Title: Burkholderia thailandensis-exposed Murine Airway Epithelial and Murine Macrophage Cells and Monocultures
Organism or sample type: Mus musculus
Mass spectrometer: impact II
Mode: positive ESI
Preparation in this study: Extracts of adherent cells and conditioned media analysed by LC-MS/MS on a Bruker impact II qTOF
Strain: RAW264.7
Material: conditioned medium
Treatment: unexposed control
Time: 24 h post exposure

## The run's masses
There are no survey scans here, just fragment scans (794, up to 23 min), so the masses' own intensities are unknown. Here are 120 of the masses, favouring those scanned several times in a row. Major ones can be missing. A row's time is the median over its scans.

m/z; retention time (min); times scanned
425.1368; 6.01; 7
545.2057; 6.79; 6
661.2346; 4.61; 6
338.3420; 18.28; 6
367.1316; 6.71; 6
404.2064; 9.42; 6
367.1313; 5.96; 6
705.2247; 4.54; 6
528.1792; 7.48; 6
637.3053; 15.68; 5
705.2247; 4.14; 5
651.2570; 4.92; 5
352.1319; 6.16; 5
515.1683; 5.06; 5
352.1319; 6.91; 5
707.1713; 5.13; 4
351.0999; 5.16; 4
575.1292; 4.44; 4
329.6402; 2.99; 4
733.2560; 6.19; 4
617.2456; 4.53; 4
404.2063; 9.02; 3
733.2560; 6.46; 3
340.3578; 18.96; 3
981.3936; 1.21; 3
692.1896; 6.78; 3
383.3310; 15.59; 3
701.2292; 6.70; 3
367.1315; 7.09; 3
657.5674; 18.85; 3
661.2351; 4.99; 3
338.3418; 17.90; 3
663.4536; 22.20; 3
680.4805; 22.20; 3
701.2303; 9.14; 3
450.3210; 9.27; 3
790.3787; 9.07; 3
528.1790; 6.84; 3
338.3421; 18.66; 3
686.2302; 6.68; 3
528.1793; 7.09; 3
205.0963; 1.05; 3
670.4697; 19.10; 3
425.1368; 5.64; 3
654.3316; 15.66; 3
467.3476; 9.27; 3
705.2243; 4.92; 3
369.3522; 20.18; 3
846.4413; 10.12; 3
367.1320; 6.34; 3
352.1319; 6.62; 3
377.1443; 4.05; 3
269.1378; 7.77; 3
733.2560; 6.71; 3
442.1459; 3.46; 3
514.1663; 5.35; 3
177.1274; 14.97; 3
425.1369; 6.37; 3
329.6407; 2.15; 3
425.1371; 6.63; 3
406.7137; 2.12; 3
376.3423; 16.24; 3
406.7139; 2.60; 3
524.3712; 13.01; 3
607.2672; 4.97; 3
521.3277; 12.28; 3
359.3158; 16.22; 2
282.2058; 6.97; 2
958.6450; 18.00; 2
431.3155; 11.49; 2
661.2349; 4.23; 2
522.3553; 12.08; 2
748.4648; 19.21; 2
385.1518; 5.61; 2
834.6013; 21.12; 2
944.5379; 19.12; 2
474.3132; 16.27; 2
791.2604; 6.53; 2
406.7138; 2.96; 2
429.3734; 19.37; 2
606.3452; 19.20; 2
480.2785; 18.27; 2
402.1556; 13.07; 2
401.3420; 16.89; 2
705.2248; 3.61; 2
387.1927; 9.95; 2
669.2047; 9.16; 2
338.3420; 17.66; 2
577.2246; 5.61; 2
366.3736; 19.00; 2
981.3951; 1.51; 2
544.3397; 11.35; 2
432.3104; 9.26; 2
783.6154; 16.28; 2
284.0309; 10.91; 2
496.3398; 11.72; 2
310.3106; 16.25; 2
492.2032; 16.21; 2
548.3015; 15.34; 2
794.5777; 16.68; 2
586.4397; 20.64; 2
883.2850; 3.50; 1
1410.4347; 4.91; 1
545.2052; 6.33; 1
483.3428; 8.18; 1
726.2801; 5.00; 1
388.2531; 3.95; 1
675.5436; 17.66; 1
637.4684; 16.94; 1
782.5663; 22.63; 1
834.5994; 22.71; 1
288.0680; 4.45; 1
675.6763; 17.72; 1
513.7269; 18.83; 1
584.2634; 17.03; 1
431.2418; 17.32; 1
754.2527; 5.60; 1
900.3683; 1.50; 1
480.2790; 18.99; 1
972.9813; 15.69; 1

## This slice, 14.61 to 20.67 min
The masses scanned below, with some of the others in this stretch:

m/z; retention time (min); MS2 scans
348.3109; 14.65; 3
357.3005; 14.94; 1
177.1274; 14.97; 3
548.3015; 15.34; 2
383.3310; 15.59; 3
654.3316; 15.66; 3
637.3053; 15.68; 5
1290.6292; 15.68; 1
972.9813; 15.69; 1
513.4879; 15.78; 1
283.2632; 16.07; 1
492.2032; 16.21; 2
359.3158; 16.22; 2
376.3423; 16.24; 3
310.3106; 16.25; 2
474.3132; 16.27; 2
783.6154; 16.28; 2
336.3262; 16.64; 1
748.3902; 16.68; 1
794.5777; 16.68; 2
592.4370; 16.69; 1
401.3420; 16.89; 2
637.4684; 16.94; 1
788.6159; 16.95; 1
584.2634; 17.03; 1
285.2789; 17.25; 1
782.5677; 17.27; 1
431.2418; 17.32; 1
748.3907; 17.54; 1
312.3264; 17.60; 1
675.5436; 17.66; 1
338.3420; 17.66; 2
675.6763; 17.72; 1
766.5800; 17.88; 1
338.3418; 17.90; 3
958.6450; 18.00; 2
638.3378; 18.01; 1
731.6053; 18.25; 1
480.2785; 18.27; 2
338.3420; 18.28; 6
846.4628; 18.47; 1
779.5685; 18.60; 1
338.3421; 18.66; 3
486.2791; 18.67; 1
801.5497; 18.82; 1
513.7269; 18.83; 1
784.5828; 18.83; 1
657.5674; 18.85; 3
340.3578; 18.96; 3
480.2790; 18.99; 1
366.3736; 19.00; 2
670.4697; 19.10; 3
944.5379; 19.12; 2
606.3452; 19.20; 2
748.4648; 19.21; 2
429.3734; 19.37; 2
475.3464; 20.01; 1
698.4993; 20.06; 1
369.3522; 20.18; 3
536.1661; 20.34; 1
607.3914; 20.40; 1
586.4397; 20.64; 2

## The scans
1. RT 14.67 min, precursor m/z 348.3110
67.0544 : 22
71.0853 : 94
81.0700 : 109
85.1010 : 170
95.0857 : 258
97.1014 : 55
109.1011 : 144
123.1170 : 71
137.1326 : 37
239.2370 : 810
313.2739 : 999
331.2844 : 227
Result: C19H38O4, seen as [M+NH4]+: MG 16:0. The spectrum gives chain length, not branching or attachment site. Compound class: monoacylglycerol.
Peaks: 331.2844: C19H39O4+ (loss of NH3); 313.2739: C19H37O3+ (loss of H2O + NH3); 239.2370: C16H31O+; 137.1326: C10H17+; 123.1170: C9H15+; 109.1011: C8H13+; 97.1014: C7H13+; 95.0857: C7H11+; 85.1010: C6H13+; 81.0700: C6H9+; 71.0853: C5H11+

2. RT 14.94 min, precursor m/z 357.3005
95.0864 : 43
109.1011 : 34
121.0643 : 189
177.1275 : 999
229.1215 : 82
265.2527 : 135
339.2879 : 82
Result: Tentative composition C21H41O4+. Estimated probability 0.72.
Peaks: 339.2879: C21H39O3+ (loss of H2O); 265.2527: C18H33O+ (loss of C3H8O3); 177.1275: C12H17O+; 121.0643: C8H9O+; 95.0864: C7H11+

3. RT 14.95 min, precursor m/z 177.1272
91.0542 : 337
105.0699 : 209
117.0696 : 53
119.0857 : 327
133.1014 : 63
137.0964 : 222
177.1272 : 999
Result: The ion is C12H17O+. Estimated probability 1.00.
Peaks: 177.1272: precursor; 137.0964: C9H13O+ (loss of C3H4); 133.1014: C10H13+ (loss of C2H4O); 119.0857: C9H11+ (loss of C3H6O); 117.0696: C9H9+ (loss of C3H8O); 105.0699: C8H9+ (loss of C4H8O); 91.0542: C7H7+ (loss of C5H10O)

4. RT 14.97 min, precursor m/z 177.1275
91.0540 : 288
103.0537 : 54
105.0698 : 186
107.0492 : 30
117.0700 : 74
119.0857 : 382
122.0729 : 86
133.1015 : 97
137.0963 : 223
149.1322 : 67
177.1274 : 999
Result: The ion is C12H17O+. Estimated probability 1.00.
Peaks: 177.1274: precursor; 149.1322: C11H17+ (loss of CO); 137.0963: C9H13O+ (loss of C3H4); 133.1015: C10H13+ (loss of C2H4O); 122.0729: C8H10O+•; 119.0857: C9H11+ (loss of C3H6O); 117.0700: C9H9+ (loss of C3H8O); 107.0492: C7H7O+ (loss of C5H10); 105.0698: C8H9+ (loss of C4H8O); 103.0537: C8H7+ (loss of C4H10O); 91.0540: C7H7+ (loss of C5H10O)

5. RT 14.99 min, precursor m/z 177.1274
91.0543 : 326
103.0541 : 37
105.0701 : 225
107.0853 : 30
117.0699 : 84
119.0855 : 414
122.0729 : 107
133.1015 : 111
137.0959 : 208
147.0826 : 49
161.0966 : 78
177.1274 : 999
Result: The ion is C12H17O+. Estimated probability 1.00.
Peaks: 177.1274: precursor; 161.0966: C11H13O+ (loss of CH4); 137.0959: C9H13O+ (loss of C3H4); 133.1015: C10H13+ (loss of C2H4O); 122.0729: C8H10O+•; 119.0855: C9H11+ (loss of C3H6O); 117.0699: C9H9+ (loss of C3H8O); 107.0853: C8H11+ (loss of C4H6O); 105.0701: C8H9+ (loss of C4H8O); 103.0541: C8H7+ (loss of C4H10O); 91.0543: C7H7+ (loss of C5H10O)

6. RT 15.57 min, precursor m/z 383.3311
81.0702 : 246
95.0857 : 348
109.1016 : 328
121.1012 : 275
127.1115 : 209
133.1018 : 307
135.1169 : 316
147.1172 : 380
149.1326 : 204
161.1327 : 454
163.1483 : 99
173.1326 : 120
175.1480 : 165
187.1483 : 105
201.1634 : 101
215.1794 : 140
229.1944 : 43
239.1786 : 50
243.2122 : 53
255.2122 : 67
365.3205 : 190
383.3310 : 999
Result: The ion is C27H43O+. Estimated probability 1.00. Class: Steroids and steroid derivatives.
Peaks: 383.3310: precursor; 365.3205: C27H41+ (loss of H2O); 239.1786: C18H23+ (loss of C9H20O); 229.1944: C17H25+ (loss of C10H18O); 215.1794: C16H23+ (loss of C11H20O); 201.1634: C15H21+ (loss of C12H22O); 187.1483: C14H19+ (loss of C13H24O); 175.1480: C13H19+; 173.1326: C13H17+; 163.1483: C12H19+; 161.1327: C12H17+; 149.1326: C11H17+; 147.1172: C11H15+; 135.1169: C10H15+; 133.1018: C10H13+; 127.1115: C8H15O+; 121.1012: C9H13+; 109.1016: C8H13+; 95.0857: C7H11+; 81.0702: C6H9+

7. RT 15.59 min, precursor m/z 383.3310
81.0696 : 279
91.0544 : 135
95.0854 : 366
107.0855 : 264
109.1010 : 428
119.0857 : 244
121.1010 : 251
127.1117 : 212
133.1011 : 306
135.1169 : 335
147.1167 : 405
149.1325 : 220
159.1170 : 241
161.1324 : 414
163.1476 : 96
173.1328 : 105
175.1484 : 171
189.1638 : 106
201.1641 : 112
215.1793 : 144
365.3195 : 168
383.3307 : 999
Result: The ion is C27H43O+. Estimated probability 1.00. Class: Steroids and steroid derivatives.
Peaks: 383.3307: precursor; 365.3195: C27H41+ (loss of H2O); 215.1793: C16H23+ (loss of C11H20O); 201.1641: C15H21+ (loss of C12H22O); 189.1638: C14H21+ (loss of C13H22O); 175.1484: C13H19+; 173.1328: C13H17+; 163.1476: C12H19+; 161.1324: C12H17+; 159.1170: C12H15+; 149.1325: C11H17+; 147.1167: C11H15+; 135.1169: C10H15+; 133.1011: C10H13+; 127.1117: C8H15O+; 121.1010: C9H13+; 119.0857: C9H11+; 109.1010: C8H13+; 107.0855: C8H11+; 95.0854: C7H11+; 91.0544: C7H7+; 81.0696: C6H9+

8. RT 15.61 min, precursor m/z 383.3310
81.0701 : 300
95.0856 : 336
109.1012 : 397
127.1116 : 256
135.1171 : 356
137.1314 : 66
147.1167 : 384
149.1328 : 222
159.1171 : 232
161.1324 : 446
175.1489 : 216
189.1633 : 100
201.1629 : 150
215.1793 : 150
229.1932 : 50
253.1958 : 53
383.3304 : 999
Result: Tentative composition C27H43O+. Estimated probability 0.62.
Peaks: 383.3304: precursor; 253.1958: C19H25+ (loss of C8H18O); 229.1932: C17H25+ (loss of C10H18O); 215.1793: C16H23+ (loss of C11H20O); 201.1629: C15H21+ (loss of C12H22O); 189.1633: C14H21+ (loss of C13H22O); 175.1489: C13H19+; 161.1324: C12H17+; 159.1171: C12H15+; 149.1328: C11H17+; 147.1167: C11H15+; 137.1314: C10H17+; 135.1171: C10H15+; 127.1116: C8H15O+; 109.1012: C8H13+; 95.0856: C7H11+; 81.0701: C6H9+

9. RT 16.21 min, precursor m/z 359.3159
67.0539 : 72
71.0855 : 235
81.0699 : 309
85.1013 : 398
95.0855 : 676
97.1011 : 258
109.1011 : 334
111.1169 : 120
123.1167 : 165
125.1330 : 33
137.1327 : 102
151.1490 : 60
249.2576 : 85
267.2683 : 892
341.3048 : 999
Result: [M+H]+ of C21H42O4. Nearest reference: MG 18:0; the fit is partial. Belongs to monoacylglycerol.
Peaks: 341.3048: C21H41O3+ (loss of H2O); 267.2683: C18H35O+ (loss of C3H8O3); 249.2576: C18H33+; 151.1490: C11H19+; 137.1327: C10H17+; 125.1330: C9H17+; 123.1167: C9H15+; 111.1169: C8H15+; 109.1011: C8H13+; 97.1011: C7H13+; 95.0855: C7H11+; 85.1013: C6H13+; 81.0699: C6H9+; 71.0855: C5H11+; 67.0539: C5H7+

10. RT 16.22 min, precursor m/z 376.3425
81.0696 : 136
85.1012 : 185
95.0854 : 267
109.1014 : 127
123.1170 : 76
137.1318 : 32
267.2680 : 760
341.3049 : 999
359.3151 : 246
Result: Elutes with scan 9, and the two masses fit one molecule, C21H42O4, as [M+H]+ there and [M+NH4]+ here. Likely the lipid MG 18:0 (C21H42O4, [M+NH4]+). Estimated probability 0.74.
Peaks: 359.3151: C21H43O4+ (loss of NH3); 341.3049: C21H41O3+ (loss of H2O + NH3); 267.2680: C18H35O+; 123.1170: C9H15+; 109.1014: C8H13+; 95.0854: C7H11+; 85.1012: C6H13+; 81.0696: C6H9+

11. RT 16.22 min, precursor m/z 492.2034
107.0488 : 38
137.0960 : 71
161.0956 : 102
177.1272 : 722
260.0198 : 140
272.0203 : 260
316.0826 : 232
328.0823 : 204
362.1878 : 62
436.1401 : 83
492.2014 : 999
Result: Tentative composition C29H34NO2S2+. Estimated probability 0.59.
Peaks: 492.2014: precursor; 436.1401: C25H26NO2S2+ (loss of C4H8); 362.1878: C27H24N+; 328.0823: C18H18NOS2+ (loss of C11H16O); 316.0826: C17H18NOS2+ (loss of C12H16O); 272.0203: C14H10NOS2+; 260.0198: C13H10NOS2+; 177.1272: C12H17O+; 161.0956: C11H13O+; 137.0960: C9H13O+; 107.0488: C7H7O+

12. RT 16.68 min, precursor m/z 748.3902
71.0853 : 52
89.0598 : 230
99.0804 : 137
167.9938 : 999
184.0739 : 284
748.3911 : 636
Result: Fragments with one fitting formula: 89.0598 C4H9O2+, 71.0853 C5H11+. Often a marker: 89.0598 (polyethylene glycol unit); isomers are possible. Formula: undetermined. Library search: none.

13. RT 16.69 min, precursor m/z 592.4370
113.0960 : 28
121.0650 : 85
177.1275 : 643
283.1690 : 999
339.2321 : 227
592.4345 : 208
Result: Tentative formulas, best first: C38H58NO4+ 0.29. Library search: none.

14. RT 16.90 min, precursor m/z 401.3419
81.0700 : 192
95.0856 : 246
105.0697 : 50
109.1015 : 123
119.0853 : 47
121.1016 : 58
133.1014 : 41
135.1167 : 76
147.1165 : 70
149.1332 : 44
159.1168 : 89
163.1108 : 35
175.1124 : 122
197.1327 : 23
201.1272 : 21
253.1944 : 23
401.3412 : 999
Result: The ion is C27H45O2+. Estimated probability 1.00. Class: Steroids and steroid derivatives.
Peaks: 401.3412: precursor; 201.1272: C14H17O+; 197.1327: C15H17+; 175.1124: C12H15O+; 163.1108: C11H15O+; 159.1168: C12H15+; 149.1332: C11H17+; 147.1165: C11H15+; 135.1167: C10H15+; 133.1014: C10H13+; 121.1016: C9H13+; 119.0853: C9H11+; 109.1015: C8H13+; 105.0697: C8H9+; 95.0856: C7H11+; 81.0700: C6H9+

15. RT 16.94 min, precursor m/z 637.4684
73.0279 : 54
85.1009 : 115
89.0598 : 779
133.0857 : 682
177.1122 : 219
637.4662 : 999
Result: Tentative formulas, best first: C37H65O8+ 0.51. Top candidate: [M+H]+ of C37H64O8. Under C37H65O8+: peaks explained: 85.1009 C6H13+, 73.0279 C3H5O2+. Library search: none.

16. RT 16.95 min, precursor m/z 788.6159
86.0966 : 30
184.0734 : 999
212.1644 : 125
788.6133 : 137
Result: Ion C44H87NO8P+, likely [M+H]+ of C44H86NO8P; structure open. Estimated probability 0.92. Class: Glycerophospholipids.
Peaks: 788.6133: precursor; 212.1644: C12H22NO2+; 184.0734: C5H15NO4P+

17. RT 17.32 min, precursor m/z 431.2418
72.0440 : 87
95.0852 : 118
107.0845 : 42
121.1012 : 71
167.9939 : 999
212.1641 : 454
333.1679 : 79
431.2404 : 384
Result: Fragments with one fitting formula: 121.1012 C9H13+, 95.0852 C7H11+, 72.0440 C3H6NO+. Formula: undetermined. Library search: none.

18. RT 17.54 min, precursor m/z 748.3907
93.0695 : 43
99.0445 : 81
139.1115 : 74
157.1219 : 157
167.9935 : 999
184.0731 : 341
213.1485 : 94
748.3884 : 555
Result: Fragments with one fitting formula: 99.0445 C5H7O2+. Tentative formulas, best first: C39H58NO13+ 0.16. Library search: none.

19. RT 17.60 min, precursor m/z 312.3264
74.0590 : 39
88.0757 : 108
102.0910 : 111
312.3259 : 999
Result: Ion C20H42NO+, likely [M+H]+ of C20H41NO; structure open. Estimated probability 1.00.
Peaks: 312.3259: precursor; 102.0910: C5H12NO+; 88.0757: C4H10NO+; 74.0590: C3H8NO+
Chance of each structure for C20H41NO [M+H]+: Icosanamide, CCCCCCCCCCCCCCCCCCCC(N)=O: 0.46; none of these: 0.54

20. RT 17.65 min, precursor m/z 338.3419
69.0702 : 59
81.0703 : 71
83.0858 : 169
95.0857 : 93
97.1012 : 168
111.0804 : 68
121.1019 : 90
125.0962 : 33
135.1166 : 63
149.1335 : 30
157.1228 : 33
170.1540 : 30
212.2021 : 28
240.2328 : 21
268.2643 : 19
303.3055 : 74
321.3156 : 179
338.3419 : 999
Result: C22H43NO, [M+H]+: FA 22:1 amide or an isomer (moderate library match). (fatty acid amide).
Peaks: 338.3419: precursor; 321.3156: C22H41O+ (loss of NH3); 303.3055: C22H39+ (loss of H2O + NH3); 135.1166: C10H15+; 121.1019: C9H13+; 97.1012: C7H13+; 95.0857: C7H11+; 83.0858: C6H11+; 81.0703: C6H9+; 69.0702: C5H9+

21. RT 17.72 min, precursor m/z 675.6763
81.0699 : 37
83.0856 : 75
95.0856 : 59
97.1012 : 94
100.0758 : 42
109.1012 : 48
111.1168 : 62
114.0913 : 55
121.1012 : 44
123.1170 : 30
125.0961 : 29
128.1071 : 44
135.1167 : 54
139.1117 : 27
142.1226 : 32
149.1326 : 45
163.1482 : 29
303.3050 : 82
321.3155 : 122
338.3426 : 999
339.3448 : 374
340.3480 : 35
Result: Elutes with scan 20, and together they fit one molecule, C22H43NO, as [M+H]+ there and [2M+H]+ here. The ion is then C44H87N2O2+.
Peaks: 338.3426: C22H44NO+; 321.3155: C22H41O+; 303.3050: C22H39+; 149.1326: C11H17+; 135.1167: C10H15+; 128.1071: C7H14NO+; 121.1012: C9H13+; 114.0913: C6H12NO+; 111.1168: C8H15+; 109.1012: C8H13+; 100.0758: C5H10NO+; 97.1012: C7H13+; 95.0856: C7H11+; 83.0856: C6H11+

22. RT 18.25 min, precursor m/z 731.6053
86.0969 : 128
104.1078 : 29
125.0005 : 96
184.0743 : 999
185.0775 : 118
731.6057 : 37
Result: Level 3: SM 36:1;O2 | C41H83N2O6P | [M+H]+.
Peaks: 731.6057: precursor; 125.0005: C2H6O4P+; 86.0969: C5H12N+

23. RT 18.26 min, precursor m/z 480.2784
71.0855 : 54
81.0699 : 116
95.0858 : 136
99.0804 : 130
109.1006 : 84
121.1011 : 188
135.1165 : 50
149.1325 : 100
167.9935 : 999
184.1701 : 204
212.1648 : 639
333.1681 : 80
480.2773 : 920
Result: Fragments with one fitting formula: 149.1325 C11H17+, 135.1165 C10H15+, 121.1011 C9H13+, 109.1006 C8H13+, 95.0858 C7H11+, 81.0699 C6H9+, 71.0855 C5H11+. Tentative formulas, best first: C26H42NO5S+ 0.11. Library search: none.

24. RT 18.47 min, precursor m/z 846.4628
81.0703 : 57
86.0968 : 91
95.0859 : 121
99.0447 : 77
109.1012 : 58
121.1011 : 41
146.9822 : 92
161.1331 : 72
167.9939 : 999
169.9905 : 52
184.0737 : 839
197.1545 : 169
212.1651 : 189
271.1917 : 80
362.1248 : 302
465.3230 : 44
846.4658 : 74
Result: Fragments with one fitting formula: 161.1331 C12H17+, 109.1012 C8H13+, 99.0447 C5H7O2+, 95.0859 C7H11+, 86.0968 C5H12N+, 81.0703 C6H9+. Formula: undetermined. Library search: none.

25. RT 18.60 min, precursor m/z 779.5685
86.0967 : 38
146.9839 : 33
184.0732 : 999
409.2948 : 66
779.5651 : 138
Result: Likely the lipid SM 39:6;O3 (C44H79N2O7P, [M+H]+). Estimated probability 0.81.
Peaks: 779.5651: precursor; 184.0732: C5H15NO4P+

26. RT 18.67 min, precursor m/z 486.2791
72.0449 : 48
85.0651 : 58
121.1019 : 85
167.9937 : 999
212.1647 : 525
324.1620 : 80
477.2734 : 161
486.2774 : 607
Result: Fragments with one fitting formula: 121.1019 C9H13+, 85.0651 C5H9O+. Formula: undetermined. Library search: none.

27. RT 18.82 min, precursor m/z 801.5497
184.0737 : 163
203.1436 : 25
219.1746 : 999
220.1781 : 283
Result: Tentatively Irganox 3114, CC(C)(C)c1cc(Cn2c(=O)n(Cc3cc(C(C)(C)C)c(O)c(C(C)(C)C)c3)c(=O)n(Cc3cc(C(C)(C)C)c(O)c(C(C)(C)C)c3)c2=O)cc(C(C)(C)C)c1O (C48H69N3O6, [M+NH4]+). Estimated probability 0.52.
Peaks: 219.1746: C15H23O+
Chance of each structure for C48H69N3O6 [M+NH4]+: Irganox 3114, CC(C)(C)c1cc(Cn2c(=O)n(Cc3cc(C(C)(C)C)c(O)c(C(C)(C)C)c3)c(=O)n(Cc3cc(C(C)(C)C)c(O)c(C(C)(C)C)c3)c2=O)cc(C(C)(C)C)c1O: 0.52; CC(C)(C)c1cc(Cn2c(=O)n(Cc3cc(C(C)(C)C)c(O)c(C(C)(C)C)c3)c(=O)n(Cc3ccc(C(C)(C)C)c(O)c3C(C)(C)C)c2=O)cc(C(C)(C)C)c1O: 0.06; none of these: 0.42

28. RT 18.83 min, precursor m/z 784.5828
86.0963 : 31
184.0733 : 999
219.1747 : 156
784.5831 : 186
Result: Ion C44H83NO8P+, likely [M+H]+ of C44H82NO8P; structure open. Estimated probability 0.93. Class: Glycerophospholipids.
Peaks: 784.5831: precursor; 219.1747: C15H23O+; 184.0733: C5H15NO4P+

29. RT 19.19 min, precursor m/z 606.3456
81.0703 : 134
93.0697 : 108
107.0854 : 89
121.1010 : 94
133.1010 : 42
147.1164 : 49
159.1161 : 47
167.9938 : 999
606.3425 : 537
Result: Fragments with one fitting formula: 121.1010 C9H13+, 107.0854 C8H11+, 93.0697 C7H9+, 81.0703 C6H9+. Formula: undetermined. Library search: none.

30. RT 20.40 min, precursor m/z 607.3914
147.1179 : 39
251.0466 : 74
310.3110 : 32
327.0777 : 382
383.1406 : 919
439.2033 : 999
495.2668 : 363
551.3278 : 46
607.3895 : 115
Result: Ion C38H56O4P+, likely [M+H]+ of C38H55O4P; structure open. Estimated probability 0.97. Class: Organic phosphoric acids and derivatives.
Peaks: 607.3895: precursor; 551.3278: C34H48O4P+ (loss of C4H8); 495.2668: C30H40O4P+ (loss of C8H16); 439.2033: C26H32O4P+ (loss of C12H24); 383.1406: C22H24O4P+; 251.0466: C12H12O4P+
Chance of each structure for C38H55O4P [M+H]+: CC(C)(C)c1ccc(OP(=O)(Oc2ccc(C(C)(C)C)cc2C(C)(C)C)Oc2ccc(C(C)(C)C)cc2C(C)(C)C)cc1 (in silico): 0.16; (2-tert-butylphenyl) bis(2,4-ditert-butylphenyl) phosphate, CC(C)(C)c1ccc(OP(=O)(Oc2ccccc2C(C)(C)C)Oc2ccc(C(C)(C)C)cc2C(C)(C)C)c(C(C)(C)C)c1: 0.05; none of these: 0.79

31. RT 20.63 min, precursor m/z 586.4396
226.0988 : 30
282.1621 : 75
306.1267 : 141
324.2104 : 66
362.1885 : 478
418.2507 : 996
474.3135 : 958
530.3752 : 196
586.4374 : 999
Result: Ion C36H61NO3P+, likely [M+H]+ of C36H60NO3P; structure open. Estimated probability 0.82. Class: Benzene and substituted derivatives.
Peaks: 586.4374: precursor; 530.3752: C32H53NO3P+ (loss of C4H8); 474.3135: C28H45NO3P+ (loss of C8H16); 418.2507: C24H37NO3P+ (loss of C12H24); 362.1885: C20H29NO3P+
Chance of each structure for C36H60NO3P [M+H]+: CCCCN(CCCC)P(=O)(Oc1ccc(C(C)(C)C)cc1C(C)(C)C)Oc1ccc(C(C)(C)C)cc1C(C)(C)C (in silico): 0.11; CC(C)(C)c1cc(C(C)(C)C)c(OP(N)(=O)Oc2c(C(C)(C)C)cc(C(C)(C)C)cc2C(C)(C)C)c(C(C)(C)C)c1 (in silico): 0.03; none of these: 0.86

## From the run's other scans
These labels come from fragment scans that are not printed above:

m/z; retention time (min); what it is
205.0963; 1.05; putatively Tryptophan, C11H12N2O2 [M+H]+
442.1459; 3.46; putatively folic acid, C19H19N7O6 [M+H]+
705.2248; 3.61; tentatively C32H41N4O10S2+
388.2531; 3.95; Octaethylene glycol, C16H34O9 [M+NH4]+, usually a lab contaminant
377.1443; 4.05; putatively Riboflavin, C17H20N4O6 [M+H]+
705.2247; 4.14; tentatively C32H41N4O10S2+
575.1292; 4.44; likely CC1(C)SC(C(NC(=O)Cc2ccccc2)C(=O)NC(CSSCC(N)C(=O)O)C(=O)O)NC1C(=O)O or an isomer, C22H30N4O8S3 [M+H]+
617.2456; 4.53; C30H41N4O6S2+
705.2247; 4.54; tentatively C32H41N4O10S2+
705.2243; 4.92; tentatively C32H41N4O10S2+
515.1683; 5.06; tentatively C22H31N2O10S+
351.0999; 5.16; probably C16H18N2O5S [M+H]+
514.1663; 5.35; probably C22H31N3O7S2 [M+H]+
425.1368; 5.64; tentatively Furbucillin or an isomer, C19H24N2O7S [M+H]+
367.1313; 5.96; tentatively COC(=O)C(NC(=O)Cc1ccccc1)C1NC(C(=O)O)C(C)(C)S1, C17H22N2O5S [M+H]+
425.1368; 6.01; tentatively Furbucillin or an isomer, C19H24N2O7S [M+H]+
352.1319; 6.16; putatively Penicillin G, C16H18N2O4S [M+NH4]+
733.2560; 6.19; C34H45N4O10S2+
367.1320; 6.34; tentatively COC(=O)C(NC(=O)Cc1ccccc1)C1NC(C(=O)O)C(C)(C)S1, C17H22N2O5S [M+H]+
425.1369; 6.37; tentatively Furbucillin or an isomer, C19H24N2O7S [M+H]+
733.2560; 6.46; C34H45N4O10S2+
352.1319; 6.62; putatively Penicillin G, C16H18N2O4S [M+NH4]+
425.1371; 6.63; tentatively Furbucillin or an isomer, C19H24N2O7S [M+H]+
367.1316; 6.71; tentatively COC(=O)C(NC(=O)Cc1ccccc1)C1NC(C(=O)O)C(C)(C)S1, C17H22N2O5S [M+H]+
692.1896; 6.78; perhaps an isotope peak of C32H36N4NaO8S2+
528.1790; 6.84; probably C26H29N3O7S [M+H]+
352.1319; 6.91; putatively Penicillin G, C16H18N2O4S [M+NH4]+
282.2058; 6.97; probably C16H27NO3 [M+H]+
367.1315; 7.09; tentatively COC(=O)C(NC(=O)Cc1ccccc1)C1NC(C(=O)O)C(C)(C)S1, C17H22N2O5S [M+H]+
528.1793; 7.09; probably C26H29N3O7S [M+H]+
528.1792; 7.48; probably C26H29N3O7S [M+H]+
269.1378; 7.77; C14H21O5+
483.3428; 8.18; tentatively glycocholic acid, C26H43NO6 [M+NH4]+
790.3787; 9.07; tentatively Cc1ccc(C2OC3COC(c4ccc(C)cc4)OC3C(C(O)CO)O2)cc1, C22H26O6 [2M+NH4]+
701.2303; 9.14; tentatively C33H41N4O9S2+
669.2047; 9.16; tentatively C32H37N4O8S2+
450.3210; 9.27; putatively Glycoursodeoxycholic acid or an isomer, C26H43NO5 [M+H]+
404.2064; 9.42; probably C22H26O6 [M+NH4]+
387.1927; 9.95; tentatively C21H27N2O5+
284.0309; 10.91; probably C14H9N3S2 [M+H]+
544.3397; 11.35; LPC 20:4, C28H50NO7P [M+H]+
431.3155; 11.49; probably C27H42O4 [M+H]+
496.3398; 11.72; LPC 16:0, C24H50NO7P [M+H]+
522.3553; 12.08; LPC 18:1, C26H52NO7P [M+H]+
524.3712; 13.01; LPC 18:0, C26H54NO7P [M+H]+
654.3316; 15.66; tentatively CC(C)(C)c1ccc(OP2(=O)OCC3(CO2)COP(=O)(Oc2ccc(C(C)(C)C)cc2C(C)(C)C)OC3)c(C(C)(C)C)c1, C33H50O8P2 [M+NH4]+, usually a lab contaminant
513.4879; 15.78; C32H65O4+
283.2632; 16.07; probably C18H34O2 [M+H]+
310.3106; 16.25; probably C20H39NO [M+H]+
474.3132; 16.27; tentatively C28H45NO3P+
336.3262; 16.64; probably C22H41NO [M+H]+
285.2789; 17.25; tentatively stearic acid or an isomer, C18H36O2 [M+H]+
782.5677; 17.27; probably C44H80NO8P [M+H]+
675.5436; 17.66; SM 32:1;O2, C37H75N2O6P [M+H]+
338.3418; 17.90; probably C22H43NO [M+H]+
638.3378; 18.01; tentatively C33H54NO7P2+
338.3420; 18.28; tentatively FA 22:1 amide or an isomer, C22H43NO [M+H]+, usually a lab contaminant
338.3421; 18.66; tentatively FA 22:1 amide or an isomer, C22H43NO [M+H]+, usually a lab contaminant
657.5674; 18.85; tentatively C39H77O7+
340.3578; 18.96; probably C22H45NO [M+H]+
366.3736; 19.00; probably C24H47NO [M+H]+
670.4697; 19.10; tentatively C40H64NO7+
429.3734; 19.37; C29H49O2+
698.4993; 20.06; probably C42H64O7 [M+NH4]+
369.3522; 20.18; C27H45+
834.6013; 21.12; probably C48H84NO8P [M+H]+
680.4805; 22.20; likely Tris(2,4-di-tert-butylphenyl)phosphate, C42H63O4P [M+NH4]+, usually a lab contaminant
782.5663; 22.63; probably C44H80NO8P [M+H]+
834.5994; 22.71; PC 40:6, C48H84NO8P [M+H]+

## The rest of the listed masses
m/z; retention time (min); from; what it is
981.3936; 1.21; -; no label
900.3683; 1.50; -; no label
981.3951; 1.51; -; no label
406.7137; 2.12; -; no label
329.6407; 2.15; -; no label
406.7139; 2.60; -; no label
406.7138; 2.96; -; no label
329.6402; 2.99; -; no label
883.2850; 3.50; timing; probably [2M+H]+ of the molecule that gives 442.1459 (putatively folic acid)
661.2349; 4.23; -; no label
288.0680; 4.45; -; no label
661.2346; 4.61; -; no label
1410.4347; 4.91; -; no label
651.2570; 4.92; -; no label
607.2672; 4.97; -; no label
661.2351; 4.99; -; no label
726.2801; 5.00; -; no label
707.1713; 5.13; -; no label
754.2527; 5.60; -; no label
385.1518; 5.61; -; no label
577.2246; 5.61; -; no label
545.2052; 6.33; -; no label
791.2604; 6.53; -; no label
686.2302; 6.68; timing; probably [2M+NH4]+ of the molecule that gives 352.1319 (putatively Penicillin G)
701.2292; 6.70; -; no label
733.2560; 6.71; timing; probably [2M+H]+ of the molecule that gives 367.1316 (C17H22N2O5S)
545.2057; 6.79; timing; probably [M+NH4]+ of the molecule that gives 528.1790 (C26H29N3O7S)
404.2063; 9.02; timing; probably [M+NH4]+ of the molecule that gives 790.3787 (C22H26O6)
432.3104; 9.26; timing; probably [M+H-H2O]+ of the molecule that gives 450.3210 (putatively Glycoursodeoxycholic acid or an isomer)
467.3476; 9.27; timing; probably [M+NH4]+ of the molecule that gives 450.3210 (putatively Glycoursodeoxycholic acid or an isomer)
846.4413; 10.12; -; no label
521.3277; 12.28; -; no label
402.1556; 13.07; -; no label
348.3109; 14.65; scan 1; putatively MG 16:0, C19H38O4 [M+NH4]+
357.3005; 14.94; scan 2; tentatively C21H41O4+
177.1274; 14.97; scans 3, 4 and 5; C12H17O+
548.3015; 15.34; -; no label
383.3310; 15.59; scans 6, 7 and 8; C27H43O+
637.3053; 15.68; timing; probably [M+H]+ of the molecule that gives 654.3316 (C33H50O8P2), usually a lab contaminant
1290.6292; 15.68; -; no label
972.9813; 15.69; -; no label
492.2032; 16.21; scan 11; tentatively C29H34NO2S2+
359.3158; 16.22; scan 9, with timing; probably [M+H]+ of the molecule that gives 376.3423 (likely MG 18:0)
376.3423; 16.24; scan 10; likely MG 18:0, C21H42O4 [M+NH4]+
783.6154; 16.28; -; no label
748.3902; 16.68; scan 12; no label
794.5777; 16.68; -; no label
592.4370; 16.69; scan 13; no label
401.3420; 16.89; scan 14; C27H45O2+
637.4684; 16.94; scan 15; no label
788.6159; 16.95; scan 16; probably C44H86NO8P [M+H]+
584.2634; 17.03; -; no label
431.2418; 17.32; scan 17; no label
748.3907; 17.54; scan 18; no label
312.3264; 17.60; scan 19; probably C20H41NO [M+H]+
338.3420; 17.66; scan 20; tentatively FA 22:1 amide or an isomer, C22H43NO [M+H]+, usually a lab contaminant
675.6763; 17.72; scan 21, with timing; probably [2M+H]+ of the molecule that gives 338.3420 (tentatively FA 22:1 amide or an isomer), usually a lab contaminant
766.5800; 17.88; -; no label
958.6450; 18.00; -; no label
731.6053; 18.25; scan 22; SM 36:1;O2, C41H83N2O6P [M+H]+
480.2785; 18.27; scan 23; no label
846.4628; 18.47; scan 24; no label
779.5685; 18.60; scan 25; likely SM 39:6;O3, C44H79N2O7P [M+H]+
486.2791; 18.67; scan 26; no label
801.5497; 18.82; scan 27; tentatively Irganox 3114, C48H69N3O6 [M+NH4]+, usually a lab contaminant
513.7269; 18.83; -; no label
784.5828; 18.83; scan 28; probably C44H82NO8P [M+H]+
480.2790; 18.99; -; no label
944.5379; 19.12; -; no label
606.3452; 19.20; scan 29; no label
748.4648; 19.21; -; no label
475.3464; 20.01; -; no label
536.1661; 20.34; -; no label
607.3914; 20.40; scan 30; probably C38H55O4P [M+H]+
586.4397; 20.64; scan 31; probably C36H60NO3P [M+H]+
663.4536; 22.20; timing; probably [M+H]+ of the molecule that gives 680.4805 (likely Tris(2,4-di-tert-butylphenyl)phosphate), usually a lab contaminant

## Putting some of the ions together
- At 3.46 min, 2 masses probably come from one molecule, putatively folic acid (C19H19N7O6): 442.1459 [M+H]+ and 883.2850 [2M+H]+.
- At 6.62 min, 2 masses probably come from one molecule, putatively Penicillin G (C16H18N2O4S): 352.1319 [M+NH4]+ and 686.2302 [2M+NH4]+.
- At 6.71 min, 2 masses probably come from one molecule, tentatively COC(=O)C(NC(=O)Cc1ccccc1)C1NC(C(=O)O)C(C)(C)S1 (C17H22N2O5S): 367.1316 [M+H]+ and 733.2560 [2M+H]+.
- At 6.84 min, 2 masses probably come from one molecule, C26H29N3O7S: 528.1790 [M+H]+ and 545.2057 [M+NH4]+.
- At 9.07 min, 2 masses probably come from one molecule, tentatively Cc1ccc(C2OC3COC(c4ccc(C)cc4)OC3C(C(O)CO)O2)cc1 (C22H26O6): 790.3787 [2M+NH4]+ and 404.2063 [M+NH4]+.
- At 9.27 min, 3 masses probably come from one molecule, putatively Glycoursodeoxycholic acid or an isomer (C26H43NO5): 450.3210 [M+H]+, 467.3476 [M+NH4]+ and 432.3104 [M+H-H2O]+.
- At 15.66 min, 2 masses probably come from one molecule, tentatively CC(C)(C)c1ccc(OP2(=O)OCC3(CO2)COP(=O)(Oc2ccc(C(C)(C)C)cc2C(C)(C)C)OC3)c(C(C)(C)C)c1 (C33H50O8P2), usually a lab contaminant: 654.3316 [M+NH4]+ and 637.3053 [M+H]+.
- At 16.24 min, 2 masses probably come from one molecule, likely MG 18:0 (C21H42O4): 376.3423 [M+NH4]+ and 359.3158 [M+H]+.
- At 17.66 min, 2 masses probably come from one molecule, tentatively FA 22:1 amide or an isomer (C22H43NO), usually a lab contaminant: 338.3420 [M+H]+ and 675.6763 [2M+H]+.
- At 22.20 min, 2 masses probably come from one molecule, likely Tris(2,4-di-tert-butylphenyl)phosphate (C42H63O4P), usually a lab contaminant: 680.4805 [M+NH4]+ and 663.4536 [M+H]+.